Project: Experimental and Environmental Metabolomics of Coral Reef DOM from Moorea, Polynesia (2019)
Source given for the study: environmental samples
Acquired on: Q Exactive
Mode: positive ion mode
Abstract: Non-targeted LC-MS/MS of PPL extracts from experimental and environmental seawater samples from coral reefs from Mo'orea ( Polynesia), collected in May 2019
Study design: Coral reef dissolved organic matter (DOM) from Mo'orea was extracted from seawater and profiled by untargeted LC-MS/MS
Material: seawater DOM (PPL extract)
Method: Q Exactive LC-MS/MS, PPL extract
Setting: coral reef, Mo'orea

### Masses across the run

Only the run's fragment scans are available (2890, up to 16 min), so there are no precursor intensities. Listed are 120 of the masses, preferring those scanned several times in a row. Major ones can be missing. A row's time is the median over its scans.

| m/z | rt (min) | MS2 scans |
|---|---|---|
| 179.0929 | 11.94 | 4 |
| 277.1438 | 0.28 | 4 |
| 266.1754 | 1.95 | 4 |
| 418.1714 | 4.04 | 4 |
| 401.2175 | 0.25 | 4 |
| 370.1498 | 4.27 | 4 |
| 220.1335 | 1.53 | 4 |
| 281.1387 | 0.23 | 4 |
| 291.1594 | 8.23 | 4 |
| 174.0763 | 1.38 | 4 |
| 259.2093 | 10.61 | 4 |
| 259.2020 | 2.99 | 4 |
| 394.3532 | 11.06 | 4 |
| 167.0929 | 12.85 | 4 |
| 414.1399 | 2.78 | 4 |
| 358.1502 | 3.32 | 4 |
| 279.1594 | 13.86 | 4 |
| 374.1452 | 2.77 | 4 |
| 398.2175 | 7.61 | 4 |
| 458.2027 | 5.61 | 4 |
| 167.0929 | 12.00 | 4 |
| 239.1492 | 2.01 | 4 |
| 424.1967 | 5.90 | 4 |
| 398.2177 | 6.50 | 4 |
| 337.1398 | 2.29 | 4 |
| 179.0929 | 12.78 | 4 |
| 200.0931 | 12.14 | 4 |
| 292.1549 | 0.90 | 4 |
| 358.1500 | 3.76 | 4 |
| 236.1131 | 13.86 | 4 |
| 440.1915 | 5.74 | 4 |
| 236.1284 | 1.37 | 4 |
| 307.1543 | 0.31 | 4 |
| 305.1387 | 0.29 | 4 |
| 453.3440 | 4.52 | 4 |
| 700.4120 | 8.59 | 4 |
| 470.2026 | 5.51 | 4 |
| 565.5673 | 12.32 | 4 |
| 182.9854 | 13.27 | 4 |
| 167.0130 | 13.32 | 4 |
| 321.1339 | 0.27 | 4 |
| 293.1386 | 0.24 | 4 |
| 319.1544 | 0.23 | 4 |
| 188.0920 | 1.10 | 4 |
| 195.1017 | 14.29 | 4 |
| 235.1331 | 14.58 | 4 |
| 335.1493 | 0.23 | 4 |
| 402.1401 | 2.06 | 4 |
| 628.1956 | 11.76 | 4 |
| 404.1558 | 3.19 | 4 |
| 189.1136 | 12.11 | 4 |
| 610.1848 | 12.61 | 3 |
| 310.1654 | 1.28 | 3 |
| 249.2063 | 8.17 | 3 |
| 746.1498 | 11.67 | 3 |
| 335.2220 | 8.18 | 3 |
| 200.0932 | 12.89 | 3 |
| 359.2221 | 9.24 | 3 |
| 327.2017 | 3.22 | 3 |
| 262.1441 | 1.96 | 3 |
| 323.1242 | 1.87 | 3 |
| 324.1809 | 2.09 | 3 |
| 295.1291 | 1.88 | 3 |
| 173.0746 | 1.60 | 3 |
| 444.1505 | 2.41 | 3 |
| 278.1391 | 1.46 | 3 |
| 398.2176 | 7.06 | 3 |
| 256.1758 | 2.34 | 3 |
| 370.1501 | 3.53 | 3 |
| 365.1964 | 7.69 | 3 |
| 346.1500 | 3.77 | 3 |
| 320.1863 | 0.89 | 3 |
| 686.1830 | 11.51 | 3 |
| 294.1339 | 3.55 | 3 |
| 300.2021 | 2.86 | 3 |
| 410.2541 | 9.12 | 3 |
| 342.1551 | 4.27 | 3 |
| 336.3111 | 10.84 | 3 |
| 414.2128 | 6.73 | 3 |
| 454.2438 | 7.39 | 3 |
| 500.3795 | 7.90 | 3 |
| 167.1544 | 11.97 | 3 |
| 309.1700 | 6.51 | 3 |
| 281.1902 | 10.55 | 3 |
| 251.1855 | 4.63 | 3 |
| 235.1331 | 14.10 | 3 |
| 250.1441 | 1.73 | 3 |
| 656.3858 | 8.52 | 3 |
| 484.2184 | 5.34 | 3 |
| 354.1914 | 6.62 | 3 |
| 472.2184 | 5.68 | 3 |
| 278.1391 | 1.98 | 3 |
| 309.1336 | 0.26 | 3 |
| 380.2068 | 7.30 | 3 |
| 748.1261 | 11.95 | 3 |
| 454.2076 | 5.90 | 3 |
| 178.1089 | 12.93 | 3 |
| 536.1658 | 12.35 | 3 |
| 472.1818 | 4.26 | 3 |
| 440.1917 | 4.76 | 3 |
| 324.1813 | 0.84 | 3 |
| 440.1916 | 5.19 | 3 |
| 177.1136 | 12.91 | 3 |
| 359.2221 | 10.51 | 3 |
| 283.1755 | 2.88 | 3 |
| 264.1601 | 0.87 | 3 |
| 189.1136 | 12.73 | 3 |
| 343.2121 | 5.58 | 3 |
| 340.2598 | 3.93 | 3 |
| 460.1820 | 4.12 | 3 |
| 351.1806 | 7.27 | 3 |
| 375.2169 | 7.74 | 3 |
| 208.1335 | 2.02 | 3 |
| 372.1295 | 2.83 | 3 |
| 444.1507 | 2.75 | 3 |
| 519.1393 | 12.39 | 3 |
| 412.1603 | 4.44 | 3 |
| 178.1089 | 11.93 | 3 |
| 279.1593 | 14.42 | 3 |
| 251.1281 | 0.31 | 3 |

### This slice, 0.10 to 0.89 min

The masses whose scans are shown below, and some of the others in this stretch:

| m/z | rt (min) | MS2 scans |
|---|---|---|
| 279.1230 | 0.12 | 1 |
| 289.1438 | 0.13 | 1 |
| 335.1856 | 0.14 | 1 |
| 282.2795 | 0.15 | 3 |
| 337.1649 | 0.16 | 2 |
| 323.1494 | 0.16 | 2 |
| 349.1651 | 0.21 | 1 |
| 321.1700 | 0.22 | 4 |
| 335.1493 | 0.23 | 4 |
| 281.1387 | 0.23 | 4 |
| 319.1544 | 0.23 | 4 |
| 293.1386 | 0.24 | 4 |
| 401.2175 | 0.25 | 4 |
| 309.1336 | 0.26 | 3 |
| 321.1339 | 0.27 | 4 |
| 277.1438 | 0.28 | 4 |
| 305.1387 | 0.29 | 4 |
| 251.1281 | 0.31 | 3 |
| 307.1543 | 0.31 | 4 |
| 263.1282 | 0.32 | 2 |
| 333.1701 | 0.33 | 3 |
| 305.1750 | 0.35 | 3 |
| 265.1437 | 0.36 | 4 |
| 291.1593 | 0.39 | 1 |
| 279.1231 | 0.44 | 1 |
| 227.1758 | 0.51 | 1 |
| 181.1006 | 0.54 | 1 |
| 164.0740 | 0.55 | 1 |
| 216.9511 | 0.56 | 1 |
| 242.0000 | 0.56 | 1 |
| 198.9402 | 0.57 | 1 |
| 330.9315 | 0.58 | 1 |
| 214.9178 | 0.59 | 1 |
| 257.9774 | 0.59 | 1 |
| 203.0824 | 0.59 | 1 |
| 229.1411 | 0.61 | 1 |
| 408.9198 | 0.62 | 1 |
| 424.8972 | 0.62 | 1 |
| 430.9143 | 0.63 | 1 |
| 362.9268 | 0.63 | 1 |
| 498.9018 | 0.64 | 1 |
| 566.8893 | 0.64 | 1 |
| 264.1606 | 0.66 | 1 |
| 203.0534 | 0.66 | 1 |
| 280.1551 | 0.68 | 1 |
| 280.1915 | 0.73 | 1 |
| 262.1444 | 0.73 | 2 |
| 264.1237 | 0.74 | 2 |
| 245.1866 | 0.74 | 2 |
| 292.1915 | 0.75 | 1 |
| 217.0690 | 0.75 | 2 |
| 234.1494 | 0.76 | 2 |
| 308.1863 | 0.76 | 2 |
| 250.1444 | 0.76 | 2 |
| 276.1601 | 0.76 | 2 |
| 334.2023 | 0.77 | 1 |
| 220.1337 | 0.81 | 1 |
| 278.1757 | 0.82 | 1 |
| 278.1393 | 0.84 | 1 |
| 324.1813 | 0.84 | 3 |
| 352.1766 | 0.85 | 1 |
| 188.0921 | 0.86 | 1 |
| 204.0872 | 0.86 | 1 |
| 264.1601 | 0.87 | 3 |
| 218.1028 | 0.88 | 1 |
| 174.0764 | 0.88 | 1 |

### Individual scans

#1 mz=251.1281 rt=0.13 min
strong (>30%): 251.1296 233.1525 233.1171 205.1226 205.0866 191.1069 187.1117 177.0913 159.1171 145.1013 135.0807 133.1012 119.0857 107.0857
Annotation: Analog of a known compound (CC(C(=O)O)=C1CCC2(C)CCC(=O)C(C)C2C1=O); mass difference -14.0157, -CH2. So [M+H]+ of C14H18O4. The link is tentative.
Peaks: 107.0857: C8H11+ (loss of C6H8O4); 119.0857: C9H11+ (loss of C5H8O4); 133.1012: C10H13+ (loss of C4H6O4); 135.0807: C9H11O+ (loss of C5H8O3); 159.1171: C12H15+ (loss of C2H4O4); 177.0913: C11H13O2+ (loss of C3H6O2); 187.1117: C13H15O+ (loss of CH2O2 + H2O); 191.1069: C12H15O2+ (loss of C2H4O2); 205.1226: C13H17O2+ (loss of CH2O2); 233.1171: C14H17O3+ (loss of H2O); 251.1296: C14H19O4+ precursor

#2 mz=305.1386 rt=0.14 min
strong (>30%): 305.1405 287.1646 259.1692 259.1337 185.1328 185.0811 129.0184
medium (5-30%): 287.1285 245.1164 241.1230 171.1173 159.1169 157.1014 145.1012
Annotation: Composition C17H21O5+; not identified further. Estimated probability 0.99.
Peaks: 129.0184: C5H5O4+ (loss of C12H16O); 157.1014: C12H13+ (loss of C5H8O5); 159.1169: C12H15+ (loss of C5H6O5); 171.1173: C13H15+ (loss of C4H6O5); 185.0811: C9H13O4+ (loss of C8H8O); 185.1328: C14H17+ (loss of C3H4O5); 241.1230: C16H17O2+ (loss of CH2O2 + H2O); 259.1337: C16H19O3+ (loss of CH2O2); 287.1285: C17H19O4+ (loss of H2O); 305.1405: C17H21O5+ precursor

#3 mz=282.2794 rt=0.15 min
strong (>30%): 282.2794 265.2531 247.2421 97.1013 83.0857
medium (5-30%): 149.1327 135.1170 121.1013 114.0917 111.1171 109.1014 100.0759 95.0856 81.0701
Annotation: Level 3: C18H35NO | [M+H]+ | FA 18:1 amide or isomer. Double-bond position and branching are not determined.
Peaks: 81.0701: C6H9+; 83.0857: C6H11+ (loss of C12H25NO); 95.0856: C7H11+ (loss of C11H25NO); 97.1013: C7H13+ (loss of C11H23NO); 100.0759: C5H10NO+ (loss of C13H26); 109.1014: C8H13+ (loss of C10H23NO); 111.1171: C8H15+ (loss of C10H21NO); 114.0917: C6H12NO+ (loss of C12H24); 121.1013: C9H13+; 135.1170: C10H15+; 149.1327: C11H17+; 247.2421: C18H31+ (loss of H2O + NH3); 265.2531: C18H33O+ (loss of NH3); 282.2794: C18H36NO+ precursor

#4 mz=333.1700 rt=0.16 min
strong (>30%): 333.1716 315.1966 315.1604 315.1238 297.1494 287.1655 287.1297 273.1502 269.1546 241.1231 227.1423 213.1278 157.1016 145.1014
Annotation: Composition C19H25O5+; not identified further. Estimated probability 1.00.
Peaks: 157.1016: C12H13+ (loss of C7H12O5); 213.1278: C15H17O+ (loss of C4H8O4); 227.1423: C16H19O+ (loss of C3H6O4); 241.1231: C16H17O2+ (loss of C3H8O3); 269.1546: C18H21O2+ (loss of CH2O2 + H2O); 287.1655: C18H23O3+ (loss of CH2O2); 297.1494: C19H21O3+ (loss of 2 H2O); 315.1604: C19H23O4+ (loss of H2O); 333.1716: C19H25O5+ precursor

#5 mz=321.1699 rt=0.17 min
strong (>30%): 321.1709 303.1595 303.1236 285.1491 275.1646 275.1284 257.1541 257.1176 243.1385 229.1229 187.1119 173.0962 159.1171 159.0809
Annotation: C18H25O5+; most likely C18H24O5 as [M+H]+. No structure assigned. Estimated probability 0.88.
Peaks: 159.0809: C11H11O+ (loss of C7H14O4); 159.1171: C12H15+ (loss of C6H10O5); 173.0962: C12H13O+ (loss of C6H12O4); 187.1119: C13H15O+ (loss of C5H10O4); 229.1229: C15H17O2+ (loss of C3H8O3); 243.1385: C16H19O2+ (loss of C2H6O3); 257.1176: C16H17O3+; 257.1541: C17H21O2+ (loss of CH2O2 + H2O); 275.1284: C16H19O4+ (loss of C2H6O); 275.1646: C17H23O3+ (loss of CH2O2); 285.1491: C18H21O3+ (loss of 2 H2O); 303.1595: C18H23O4+ (loss of H2O); 321.1709: C18H25O5+ precursor

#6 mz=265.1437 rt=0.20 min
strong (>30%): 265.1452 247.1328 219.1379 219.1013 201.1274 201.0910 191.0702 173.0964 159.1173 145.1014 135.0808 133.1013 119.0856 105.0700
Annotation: Composition C15H21O4+; not identified further. Estimated probability 1.00. Class: Prenol lipids.
Peaks: 105.0700: C8H9+ (loss of C7H12O4); 119.0856: C9H11+ (loss of C6H10O4); 133.1013: C10H13+ (loss of C5H8O4); 135.0808: C9H11O+ (loss of C6H10O3); 159.1173: C12H15+ (loss of C3H6O4); 173.0964: C12H13O+ (loss of C3H8O3); 191.0702: C11H11O3+ (loss of C4H10O); 201.0910: C13H13O2+; 201.1274: C14H17O+ (loss of CH2O2 + H2O); 219.1013: C13H15O3+ (loss of C2H6O); 219.1379: C14H19O2+ (loss of CH2O2); 247.1328: C15H19O3+ (loss of H2O); 265.1452: C15H21O4+ precursor

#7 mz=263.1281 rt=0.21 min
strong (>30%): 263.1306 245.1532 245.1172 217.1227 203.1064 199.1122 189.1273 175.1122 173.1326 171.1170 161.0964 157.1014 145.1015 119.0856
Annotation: Level 3: related to the [M+H]+ ion of Damsin, C=C1C(=O)OC2C1CCC(C)C1CCC(=O)C12C, with +O -H2 (+13.9793 Da). Ion C15H19O4+, neutral C15H18O4. The formula is firmer than the structure.
Peaks: 119.0856: C9H11+ (loss of C6H8O4); 157.1014: C12H13+ (loss of C3H6O4); 161.0964: C11H13O+ (loss of C4H6O3); 171.1170: C13H15+ (loss of C2H4O4); 175.1122: C12H15O+ (loss of C3H4O3); 189.1273: C13H17O+ (loss of C2H2O3); 199.1122: C14H15O+ (loss of CH2O2 + H2O); 203.1064: C13H15O2+ (loss of C2H4O2); 217.1227: C14H17O2+ (loss of CH2O2); 245.1172: C15H17O3+ (loss of H2O); 263.1306: C15H19O4+ precursor

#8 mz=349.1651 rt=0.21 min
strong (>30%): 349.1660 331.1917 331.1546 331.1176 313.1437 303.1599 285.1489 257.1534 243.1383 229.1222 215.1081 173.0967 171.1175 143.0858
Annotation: C19H25O6+; most likely C19H24O6 as [M+H]+. No structure assigned. Estimated probability 0.88.
Peaks: 143.0858: C11H11+; 171.1175: C13H15+ (loss of C6H10O6); 173.0967: C12H13O+ (loss of C7H12O5); 229.1222: C15H17O2+ (loss of C4H8O4); 243.1383: C16H19O2+ (loss of C3H6O4); 257.1534: C17H21O2+ (loss of C2H4O4); 285.1489: C18H21O3+ (loss of CH2O2 + H2O); 303.1599: C18H23O4+ (loss of CH2O2); 313.1437: C19H21O4+ (loss of 2 H2O); 331.1546: C19H23O5+ (loss of H2O); 349.1660: C19H25O6+ precursor

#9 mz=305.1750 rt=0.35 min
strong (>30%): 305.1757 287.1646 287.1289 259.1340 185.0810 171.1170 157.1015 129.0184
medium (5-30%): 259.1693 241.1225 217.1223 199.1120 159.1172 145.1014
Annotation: Composition C18H25O4+; not identified further. Estimated probability 1.00.
Peaks: 129.0184: C5H5O4+ (loss of C13H20); 157.1015: C12H13+ (loss of C6H12O4); 159.1172: C12H15+ (loss of C6H10O4); 171.1170: C13H15+ (loss of C5H10O4); 185.0810: C9H13O4+ (loss of C9H12); 199.1120: C14H15O+ (loss of C4H10O3); 217.1223: C14H17O2+ (loss of C4H8O2); 241.1225: C16H17O2+; 259.1340: C16H19O3+ (loss of C2H6O); 259.1693: C17H23O2+ (loss of CH2O2); 287.1646: C18H23O3+ (loss of H2O); 305.1757: C18H25O4+ precursor

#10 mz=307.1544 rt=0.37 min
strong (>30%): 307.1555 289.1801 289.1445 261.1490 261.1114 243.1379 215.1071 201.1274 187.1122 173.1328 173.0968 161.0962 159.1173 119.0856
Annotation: C17H23O5+; most likely C17H22O5 as [M+H]+. No structure assigned. Estimated probability 0.77.
Peaks: 119.0856: C9H11+ (loss of C8H12O5); 159.1173: C12H15+ (loss of C5H8O5); 161.0962: C11H13O+ (loss of C6H10O4); 173.0968: C12H13O+ (loss of C5H10O4); 173.1328: C13H17+ (loss of C4H6O5); 187.1122: C13H15O+ (loss of C4H8O4); 201.1274: C14H17O+ (loss of C3H6O4); 215.1071: C14H15O2+ (loss of C3H8O3); 243.1379: C16H19O2+ (loss of CH2O2 + H2O); 261.1490: C16H21O3+ (loss of CH2O2); 289.1445: C17H21O4+ (loss of H2O); 307.1555: C17H23O5+ precursor

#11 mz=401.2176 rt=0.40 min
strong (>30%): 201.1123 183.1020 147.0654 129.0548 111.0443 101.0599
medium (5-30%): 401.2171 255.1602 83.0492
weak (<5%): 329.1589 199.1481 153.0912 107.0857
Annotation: Composition C20H33O8+; not identified further. Estimated probability 1.00. Class: Carboxylic acids and derivatives.
Peaks: 83.0492: C5H7O+; 101.0599: C5H9O2+; 111.0443: C6H7O2+; 129.0548: C6H9O3+; 147.0654: C6H11O4+; 183.1020: C10H15O3+; 201.1123: C10H17O4+; 255.1602: C14H23O4+ (loss of C6H10O4); 329.1589: C16H25O7+ (loss of C4H8O); 401.2171: C20H33O8+ precursor

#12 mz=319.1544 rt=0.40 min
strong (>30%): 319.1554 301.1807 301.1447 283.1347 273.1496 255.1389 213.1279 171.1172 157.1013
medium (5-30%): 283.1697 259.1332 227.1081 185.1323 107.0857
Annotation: C18H23O5+; most likely C18H22O5 as [M+H]+. No structure assigned. Estimated probability 0.72.
Peaks: 107.0857: C8H11+; 157.1013: C12H13+ (loss of C6H10O5); 171.1172: C13H15+ (loss of C5H8O5); 185.1323: C14H17+ (loss of C4H6O5); 213.1279: C15H17O+ (loss of C3H6O4); 255.1389: C17H19O2+ (loss of CH2O2 + H2O); 259.1332: C16H19O3+ (loss of C2H4O2); 273.1496: C17H21O3+ (loss of CH2O2); 301.1447: C18H21O4+ (loss of H2O); 319.1554: C18H23O5+ precursor

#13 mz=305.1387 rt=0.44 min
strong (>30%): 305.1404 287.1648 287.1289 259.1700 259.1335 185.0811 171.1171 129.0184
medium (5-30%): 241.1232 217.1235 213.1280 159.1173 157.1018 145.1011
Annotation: Composition C17H21O5+; not identified further. Estimated probability 0.99.
Peaks: 129.0184: C5H5O4+ (loss of C12H16O); 157.1018: C12H13+ (loss of C5H8O5); 159.1173: C12H15+ (loss of C5H6O5); 171.1171: C13H15+ (loss of C4H6O5); 185.0811: C9H13O4+ (loss of C8H8O); 213.1280: C15H17O+ (loss of C2H4O4); 217.1235: C14H17O2+ (loss of C3H4O3); 241.1232: C16H17O2+ (loss of CH2O2 + H2O); 259.1335: C16H19O3+ (loss of CH2O2); 287.1289: C17H19O4+ (loss of H2O); 305.1404: C17H21O5+ precursor

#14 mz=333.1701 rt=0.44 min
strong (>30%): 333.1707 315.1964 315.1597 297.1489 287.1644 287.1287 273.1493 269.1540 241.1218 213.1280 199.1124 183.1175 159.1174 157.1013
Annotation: Composition C19H25O5+; not identified further. Estimated probability 1.00.
Peaks: 157.1013: C12H13+ (loss of C7H12O5); 159.1174: C12H15+ (loss of C7H10O5); 183.1175: C14H15+ (loss of C5H10O5); 199.1124: C14H15O+ (loss of C5H10O4); 213.1280: C15H17O+ (loss of C4H8O4); 241.1218: C16H17O2+ (loss of C3H8O3); 269.1540: C18H21O2+ (loss of CH2O2 + H2O); 273.1493: C17H21O3+ (loss of C2H4O2); 287.1287: C17H19O4+ (loss of C2H6O); 287.1644: C18H23O3+ (loss of CH2O2); 297.1489: C19H21O3+ (loss of 2 H2O); 315.1597: C19H23O4+ (loss of H2O); 333.1707: C19H25O5+ precursor

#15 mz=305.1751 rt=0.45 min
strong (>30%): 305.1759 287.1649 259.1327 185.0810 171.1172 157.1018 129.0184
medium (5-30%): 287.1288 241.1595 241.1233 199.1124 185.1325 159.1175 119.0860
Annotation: Composition C18H25O4+; not identified further. Estimated probability 1.00.
Peaks: 119.0860: C9H11+ (loss of C9H14O4); 129.0184: C5H5O4+ (loss of C13H20); 157.1018: C12H13+ (loss of C6H12O4); 159.1175: C12H15+ (loss of C6H10O4); 171.1172: C13H15+ (loss of C5H10O4); 185.0810: C9H13O4+ (loss of C9H12); 185.1325: C14H17+ (loss of C4H8O4); 199.1124: C14H15O+ (loss of C4H10O3); 241.1233: C16H17O2+; 241.1595: C17H21O+ (loss of CH2O2 + H2O); 259.1327: C16H19O3+ (loss of C2H6O); 287.1649: C18H23O3+ (loss of H2O); 305.1759: C18H25O4+ precursor

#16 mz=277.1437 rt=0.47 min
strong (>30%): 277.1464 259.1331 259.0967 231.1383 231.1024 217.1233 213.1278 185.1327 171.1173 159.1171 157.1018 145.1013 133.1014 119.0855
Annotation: Level 3: related to the [M+H]+ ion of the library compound, CC(C(=O)O)=C1CCC2(C)CCC(=O)C(C)C2C1=O, with +C (+12.0000 Da). Likely C16H20O4, observed as [M+H]+. The link is tentative.
Peaks: 119.0855: C9H11+ (loss of C7H10O4); 133.1014: C10H13+ (loss of C6H8O4); 157.1018: C12H13+ (loss of C4H8O4); 159.1171: C12H15+ (loss of C4H6O4); 171.1173: C13H15+ (loss of C3H6O4); 185.1327: C14H17+ (loss of C2H4O4); 213.1278: C15H17O+ (loss of CH2O2 + H2O); 217.1233: C14H17O2+ (loss of C2H4O2); 231.1383: C15H19O2+ (loss of CH2O2); 259.1331: C16H19O3+ (loss of H2O); 277.1464: C16H21O4+ precursor

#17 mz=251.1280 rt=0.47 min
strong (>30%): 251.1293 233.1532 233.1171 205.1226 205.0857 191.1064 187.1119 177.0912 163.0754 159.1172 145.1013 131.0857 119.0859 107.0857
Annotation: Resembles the [M+H]+ spectrum of a known compound (CC(C(=O)O)=C1CCC2(C)CCC(=O)C(C)C2C1=O, m/z 265.1434); the precursor differs by -CH2. So [M+H]+ of C14H18O4. The formula is firmer than the structure.
Peaks: 107.0857: C8H11+ (loss of C6H8O4); 119.0859: C9H11+ (loss of C5H8O4); 131.0857: C10H11+ (loss of C4H8O4); 159.1172: C12H15+ (loss of C2H4O4); 163.0754: C10H11O2+ (loss of C4H8O2); 177.0912: C11H13O2+ (loss of C3H6O2); 187.1119: C13H15O+ (loss of CH2O2 + H2O); 191.1064: C12H15O2+ (loss of C2H4O2); 205.1226: C13H17O2+ (loss of CH2O2); 233.1171: C14H17O3+ (loss of H2O); 251.1293: C14H19O4+ precursor

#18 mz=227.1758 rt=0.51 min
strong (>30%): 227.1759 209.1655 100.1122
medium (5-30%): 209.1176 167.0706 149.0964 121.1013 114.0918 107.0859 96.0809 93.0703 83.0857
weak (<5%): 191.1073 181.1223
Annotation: Ion formula probably C12H23N2O2+. Estimated probability 0.72.
Peaks: 83.0857: C6H11+ (loss of C6H12N2O2); 93.0703: C7H9+ (loss of C5H14N2O2); 96.0809: C6H10N+ (loss of C6H13NO2); 100.1122: C6H14N+ (loss of C6H9NO2); 107.0859: C8H11+ (loss of C4H12N2O2); 114.0918: C6H12NO+ (loss of C6H11NO); 121.1013: C9H13+ (loss of C3H10N2O2); 149.0964: C10H13O+; 181.1223: C11H17O2+ (loss of CH6N2); 209.1655: C12H21N2O+ (loss of H2O); 227.1759: C12H23N2O2+ precursor

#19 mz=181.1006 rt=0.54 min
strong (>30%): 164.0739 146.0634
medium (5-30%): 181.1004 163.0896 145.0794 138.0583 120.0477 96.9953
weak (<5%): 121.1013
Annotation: C6H17N2O2S+; most likely C6H16N2O2S as [M+H]+. No structure assigned. Estimated probability 0.77.
Peaks: 120.0477: C4H10NOS+ (loss of C2H7NO); 138.0583: C4H12NO2S+ (loss of C2H5N); 145.0794: C6H13N2S+ (loss of 2 H2O); 146.0634: C6H12NOS+ (loss of H2O + NH3); 163.0896: C6H15N2OS+ (loss of H2O); 164.0739: C6H14NO2S+ (loss of NH3); 181.1004: C6H17N2O2S+ precursor

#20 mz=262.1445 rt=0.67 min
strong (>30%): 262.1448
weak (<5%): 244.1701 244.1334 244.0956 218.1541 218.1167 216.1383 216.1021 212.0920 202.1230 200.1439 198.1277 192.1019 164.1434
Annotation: Composition C15H20NO3+; not identified further. Estimated probability 1.00.
Peaks: 164.1434: C11H18N+ (loss of C4H2O3); 192.1019: C11H14NO2+ (loss of C4H6O); 198.1277: C14H16N+ (loss of CH2O2 + H2O); 200.1439: C14H18N+ (loss of CH2O3); 202.1230: C13H16NO+ (loss of C2H4O2); 216.1021: C13H14NO2+ (loss of C2H6O); 216.1383: C14H18NO+ (loss of CH2O2); 218.1541: C14H20NO+ (loss of CO2); 244.1334: C15H18NO2+ (loss of H2O); 262.1448: C15H20NO3+ precursor

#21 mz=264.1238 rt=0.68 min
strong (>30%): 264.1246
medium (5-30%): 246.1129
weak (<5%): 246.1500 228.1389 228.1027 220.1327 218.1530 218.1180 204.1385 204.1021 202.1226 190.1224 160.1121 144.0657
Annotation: Composition C14H18NO4+; not identified further. Estimated probability 1.00.
Peaks: 144.0657: C6H10NO3+ (loss of C8H8O); 160.1121: C11H14N+ (loss of C3H4O4); 190.1224: C12H16NO+ (loss of C2H2O3); 202.1226: C13H16NO+ (loss of CH2O3); 204.1021: C12H14NO2+ (loss of C2H4O2); 218.1180: C13H16NO2+ (loss of CH2O2); 220.1327: C13H18NO2+ (loss of CO2); 228.1027: C14H14NO2+ (loss of 2 H2O); 246.1129: C14H16NO3+ (loss of H2O); 264.1246: C14H18NO4+ precursor

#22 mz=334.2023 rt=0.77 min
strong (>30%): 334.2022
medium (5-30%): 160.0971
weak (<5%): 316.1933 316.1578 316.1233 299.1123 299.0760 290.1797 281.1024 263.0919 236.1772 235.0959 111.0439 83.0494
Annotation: Ion formula probably C19H28NO4+. This scan alone may not settle the call. Estimated probability 0.76.
Peaks: 83.0494: C5H7O+; 111.0439: C6H7O2+; 160.0971: C7H14NO3+ (loss of C12H14O); 235.0959: C13H15O4+ (loss of C6H13N); 236.1772: C15H24O2+•; 334.2022: C19H28NO4+ precursor

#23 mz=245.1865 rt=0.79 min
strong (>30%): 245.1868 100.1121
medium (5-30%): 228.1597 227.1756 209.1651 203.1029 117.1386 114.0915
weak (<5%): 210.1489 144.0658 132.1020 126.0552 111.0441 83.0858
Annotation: C12H25N2O3+; most likely C12H24N2O3 as [M+H]+. No structure assigned. Estimated probability 0.98.
Peaks: 83.0858: C6H11+ (loss of C6H14N2O3); 100.1121: C6H14N+ (loss of C6H11NO3); 114.0915: C6H12NO+ (loss of C6H13NO2); 117.1386: C6H17N2+ (loss of C6H8O3); 132.1020: C6H14NO2+ (loss of C6H11NO); 209.1651: C12H21N2O+ (loss of 2 H2O); 210.1489: C12H20NO2+ (loss of H2O + NH3); 227.1756: C12H23N2O2+ (loss of H2O); 228.1597: C12H22NO3+ (loss of NH3); 245.1868: C12H25N2O3+ precursor
Candidates for C12H24N2O3 [M+H]+, with the chance of each: 6-(6-aminohexylamino)-6-oxohexanoic acid, NCCCCCCNC(=O)CCCCC(=O)O (in silico) (0.09); N-(6-aminohexanoyl)-6-aminohexanoic acid, NCCCCCC(=O)NCCCCCC(=O)O (0.04); something else (0.87)

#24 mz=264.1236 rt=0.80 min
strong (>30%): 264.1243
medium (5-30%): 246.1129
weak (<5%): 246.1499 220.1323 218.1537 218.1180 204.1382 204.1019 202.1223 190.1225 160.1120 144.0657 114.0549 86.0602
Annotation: Composition C14H18NO4+; not identified further. Estimated probability 1.00.
Peaks: 86.0602: C4H8NO+ (loss of C10H10O3); 114.0549: C5H8NO2+ (loss of C9H10O2); 144.0657: C6H10NO3+ (loss of C8H8O); 160.1120: C11H14N+ (loss of C3H4O4); 190.1225: C12H16NO+ (loss of C2H2O3); 202.1223: C13H16NO+ (loss of CH2O3); 204.1019: C12H14NO2+ (loss of C2H4O2); 218.1180: C13H16NO2+ (loss of CH2O2); 246.1129: C14H16NO3+ (loss of H2O); 264.1243: C14H18NO4+ precursor

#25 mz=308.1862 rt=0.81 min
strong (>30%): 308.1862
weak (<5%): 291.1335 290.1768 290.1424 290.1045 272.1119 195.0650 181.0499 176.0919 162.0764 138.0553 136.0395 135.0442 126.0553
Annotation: Composition C17H26NO4+; not identified further. This scan alone may not settle the call. Estimated probability 0.94.
Peaks: 126.0553: C6H8NO2+ (loss of C11H18O2); 135.0442: C8H7O2+ (loss of C9H19NO2); 136.0395: C7H6NO2+ (loss of C10H20O2); 138.0553: C7H8NO2+ (loss of C10H18O2); 162.0764: C6H12NO4+ (loss of C11H14); 176.0919: C7H14NO4+ (loss of C10H12); 181.0499: C9H9O4+ (loss of C8H17N); 195.0650: C10H11O4+ (loss of C7H15N); 308.1862: C17H26NO4+ precursor

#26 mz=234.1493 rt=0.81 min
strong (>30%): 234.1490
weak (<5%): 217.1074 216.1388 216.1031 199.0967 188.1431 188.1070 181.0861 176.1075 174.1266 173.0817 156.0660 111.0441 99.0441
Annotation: Ion formula probably C14H20NO2+. This scan alone may not settle the call.

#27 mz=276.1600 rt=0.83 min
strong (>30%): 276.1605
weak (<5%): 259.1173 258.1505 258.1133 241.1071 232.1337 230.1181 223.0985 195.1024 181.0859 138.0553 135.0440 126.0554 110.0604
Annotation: Composition C16H22NO3+; not identified further. Estimated probability 0.91.
Peaks: 110.0604: C6H8NO+ (loss of C10H14O2); 126.0554: C6H8NO2+ (loss of C10H14O); 135.0440: C8H7O2+ (loss of C8H15NO); 138.0553: C7H8NO2+ (loss of C9H14O); 181.0859: C10H13O3+ (loss of C6H9N); 195.1024: C11H15O3+ (loss of C5H7N); 230.1181: C14H16NO2+ (loss of C2H6O); 232.1337: C14H18NO2+ (loss of C2H4O); 276.1605: C16H22NO3+ precursor

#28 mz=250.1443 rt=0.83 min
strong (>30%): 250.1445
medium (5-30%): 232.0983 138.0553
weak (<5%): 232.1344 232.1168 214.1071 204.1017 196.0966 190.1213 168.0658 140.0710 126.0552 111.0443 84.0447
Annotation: Composition C14H20NO3+; not identified further. Estimated probability 0.99.
Peaks: 84.0447: C4H6NO+ (loss of C10H14O2); 111.0443: C6H7O2+ (loss of C8H13NO); 126.0552: C6H8NO2+ (loss of C8H12O); 138.0553: C7H8NO2+ (loss of C7H12O); 140.0710: C7H10NO2+ (loss of C7H10O); 168.0658: C8H10NO3+ (loss of C6H10); 196.0966: C10H14NO3+ (loss of C4H6); 204.1017: C12H14NO2+ (loss of C2H6O); 232.1344: C14H18NO2+ (loss of H2O); 250.1445: C14H20NO3+ precursor

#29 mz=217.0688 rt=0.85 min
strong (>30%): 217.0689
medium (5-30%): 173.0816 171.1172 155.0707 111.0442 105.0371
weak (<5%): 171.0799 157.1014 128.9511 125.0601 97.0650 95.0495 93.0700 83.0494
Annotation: Ion formula probably C7H14NaO6+. This scan alone may not settle the call.

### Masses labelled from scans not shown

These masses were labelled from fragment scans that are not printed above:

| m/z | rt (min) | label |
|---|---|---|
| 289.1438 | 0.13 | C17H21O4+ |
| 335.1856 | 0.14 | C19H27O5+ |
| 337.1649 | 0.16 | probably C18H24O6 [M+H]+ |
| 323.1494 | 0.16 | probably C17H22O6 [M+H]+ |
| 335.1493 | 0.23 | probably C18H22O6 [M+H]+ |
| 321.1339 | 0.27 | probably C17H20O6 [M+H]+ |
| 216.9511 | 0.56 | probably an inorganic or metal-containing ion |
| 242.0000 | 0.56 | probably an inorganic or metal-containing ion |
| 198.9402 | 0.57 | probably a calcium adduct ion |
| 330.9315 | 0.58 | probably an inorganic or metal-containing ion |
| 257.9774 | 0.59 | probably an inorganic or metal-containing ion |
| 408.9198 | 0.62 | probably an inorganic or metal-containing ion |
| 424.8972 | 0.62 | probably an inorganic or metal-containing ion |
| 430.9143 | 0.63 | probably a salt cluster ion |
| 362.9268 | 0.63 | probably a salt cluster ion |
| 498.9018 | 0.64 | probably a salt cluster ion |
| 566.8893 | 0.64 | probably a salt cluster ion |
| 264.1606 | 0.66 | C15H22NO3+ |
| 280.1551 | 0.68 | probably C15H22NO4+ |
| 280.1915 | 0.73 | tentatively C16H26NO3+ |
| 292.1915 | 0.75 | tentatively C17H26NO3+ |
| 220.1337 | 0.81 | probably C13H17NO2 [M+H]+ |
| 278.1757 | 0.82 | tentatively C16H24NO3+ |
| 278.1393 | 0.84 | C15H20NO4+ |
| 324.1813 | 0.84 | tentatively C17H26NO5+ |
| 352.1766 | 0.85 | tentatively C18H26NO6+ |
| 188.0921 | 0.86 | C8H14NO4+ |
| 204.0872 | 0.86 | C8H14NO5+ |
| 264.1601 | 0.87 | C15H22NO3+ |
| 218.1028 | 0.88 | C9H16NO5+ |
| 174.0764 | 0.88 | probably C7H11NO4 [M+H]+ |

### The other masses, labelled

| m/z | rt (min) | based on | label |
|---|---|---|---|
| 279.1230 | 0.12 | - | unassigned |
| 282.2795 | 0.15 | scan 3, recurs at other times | tentatively FA 18:1 amide or an isomer, C18H35NO [M+H]+, usually a lab contaminant (perhaps background, or a peak's tail) |
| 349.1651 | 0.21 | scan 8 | probably C19H24O6 [M+H]+ |
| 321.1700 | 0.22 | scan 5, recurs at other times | probably C18H24O5 [M+H]+ (perhaps background, or a peak's tail) |
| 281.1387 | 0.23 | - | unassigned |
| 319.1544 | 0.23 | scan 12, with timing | probably [M+H-H2O]+ of the molecule that gives 337.1649 (C18H24O6) |
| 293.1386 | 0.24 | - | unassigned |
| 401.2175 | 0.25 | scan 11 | C20H33O8+ |
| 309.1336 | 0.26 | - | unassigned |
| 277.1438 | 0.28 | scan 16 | probably C16H20O4 [M+H]+ |
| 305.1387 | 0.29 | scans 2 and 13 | C17H21O5+ |
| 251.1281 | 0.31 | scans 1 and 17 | probably C14H18O4 [M+H]+ |
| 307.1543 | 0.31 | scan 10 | probably C17H22O5 [M+H]+ |
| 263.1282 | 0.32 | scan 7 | probably C15H18O4 [M+H]+ |
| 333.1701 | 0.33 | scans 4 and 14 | C19H25O5+ |
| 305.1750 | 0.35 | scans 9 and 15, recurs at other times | C18H25O4+ (perhaps background, or a peak's tail) |
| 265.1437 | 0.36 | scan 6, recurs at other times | C15H21O4+ (perhaps background, or a peak's tail) |
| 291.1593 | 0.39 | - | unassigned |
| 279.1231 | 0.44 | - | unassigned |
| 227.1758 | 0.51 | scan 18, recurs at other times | tentatively C12H23N2O2+ (perhaps background, or a peak's tail) |
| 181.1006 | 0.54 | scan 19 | probably C6H16N2O2S [M+H]+ |
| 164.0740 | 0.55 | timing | probably [M+H-NH3]+ of the molecule that gives 181.1006 (C6H16N2O2S) |
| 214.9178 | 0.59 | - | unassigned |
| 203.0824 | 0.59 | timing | probably [M+Na]+ of the molecule that gives 181.1006 (C6H16N2O2S) |
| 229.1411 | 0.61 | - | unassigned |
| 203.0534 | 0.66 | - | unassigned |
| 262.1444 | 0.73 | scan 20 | C15H20NO3+ |
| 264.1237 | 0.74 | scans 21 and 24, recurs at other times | C14H18NO4+ (perhaps background, or a peak's tail) |
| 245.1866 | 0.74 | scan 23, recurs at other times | probably C12H24N2O3 [M+H]+ (perhaps background, or a peak's tail) |
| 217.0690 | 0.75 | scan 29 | tentatively C7H14NaO6+ |
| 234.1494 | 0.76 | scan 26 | tentatively C14H20NO2+ |
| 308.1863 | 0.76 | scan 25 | probably C17H26NO4+ |
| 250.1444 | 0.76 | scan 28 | C14H20NO3+ |
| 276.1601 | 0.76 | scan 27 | C16H22NO3+ |
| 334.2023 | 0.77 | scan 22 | tentatively C19H28NO4+ |

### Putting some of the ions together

- At 0.16 min, 2 masses probably come from one molecule, C18H24O6: 337.1649 [M+H]+ and 319.1544 [M+H-H2O]+.
- At 0.54 min, 3 masses probably come from one molecule, C6H16N2O2S: 181.1006 [M+H]+, 203.0824 [M+Na]+ and 164.0740 [M+H-NH3]+.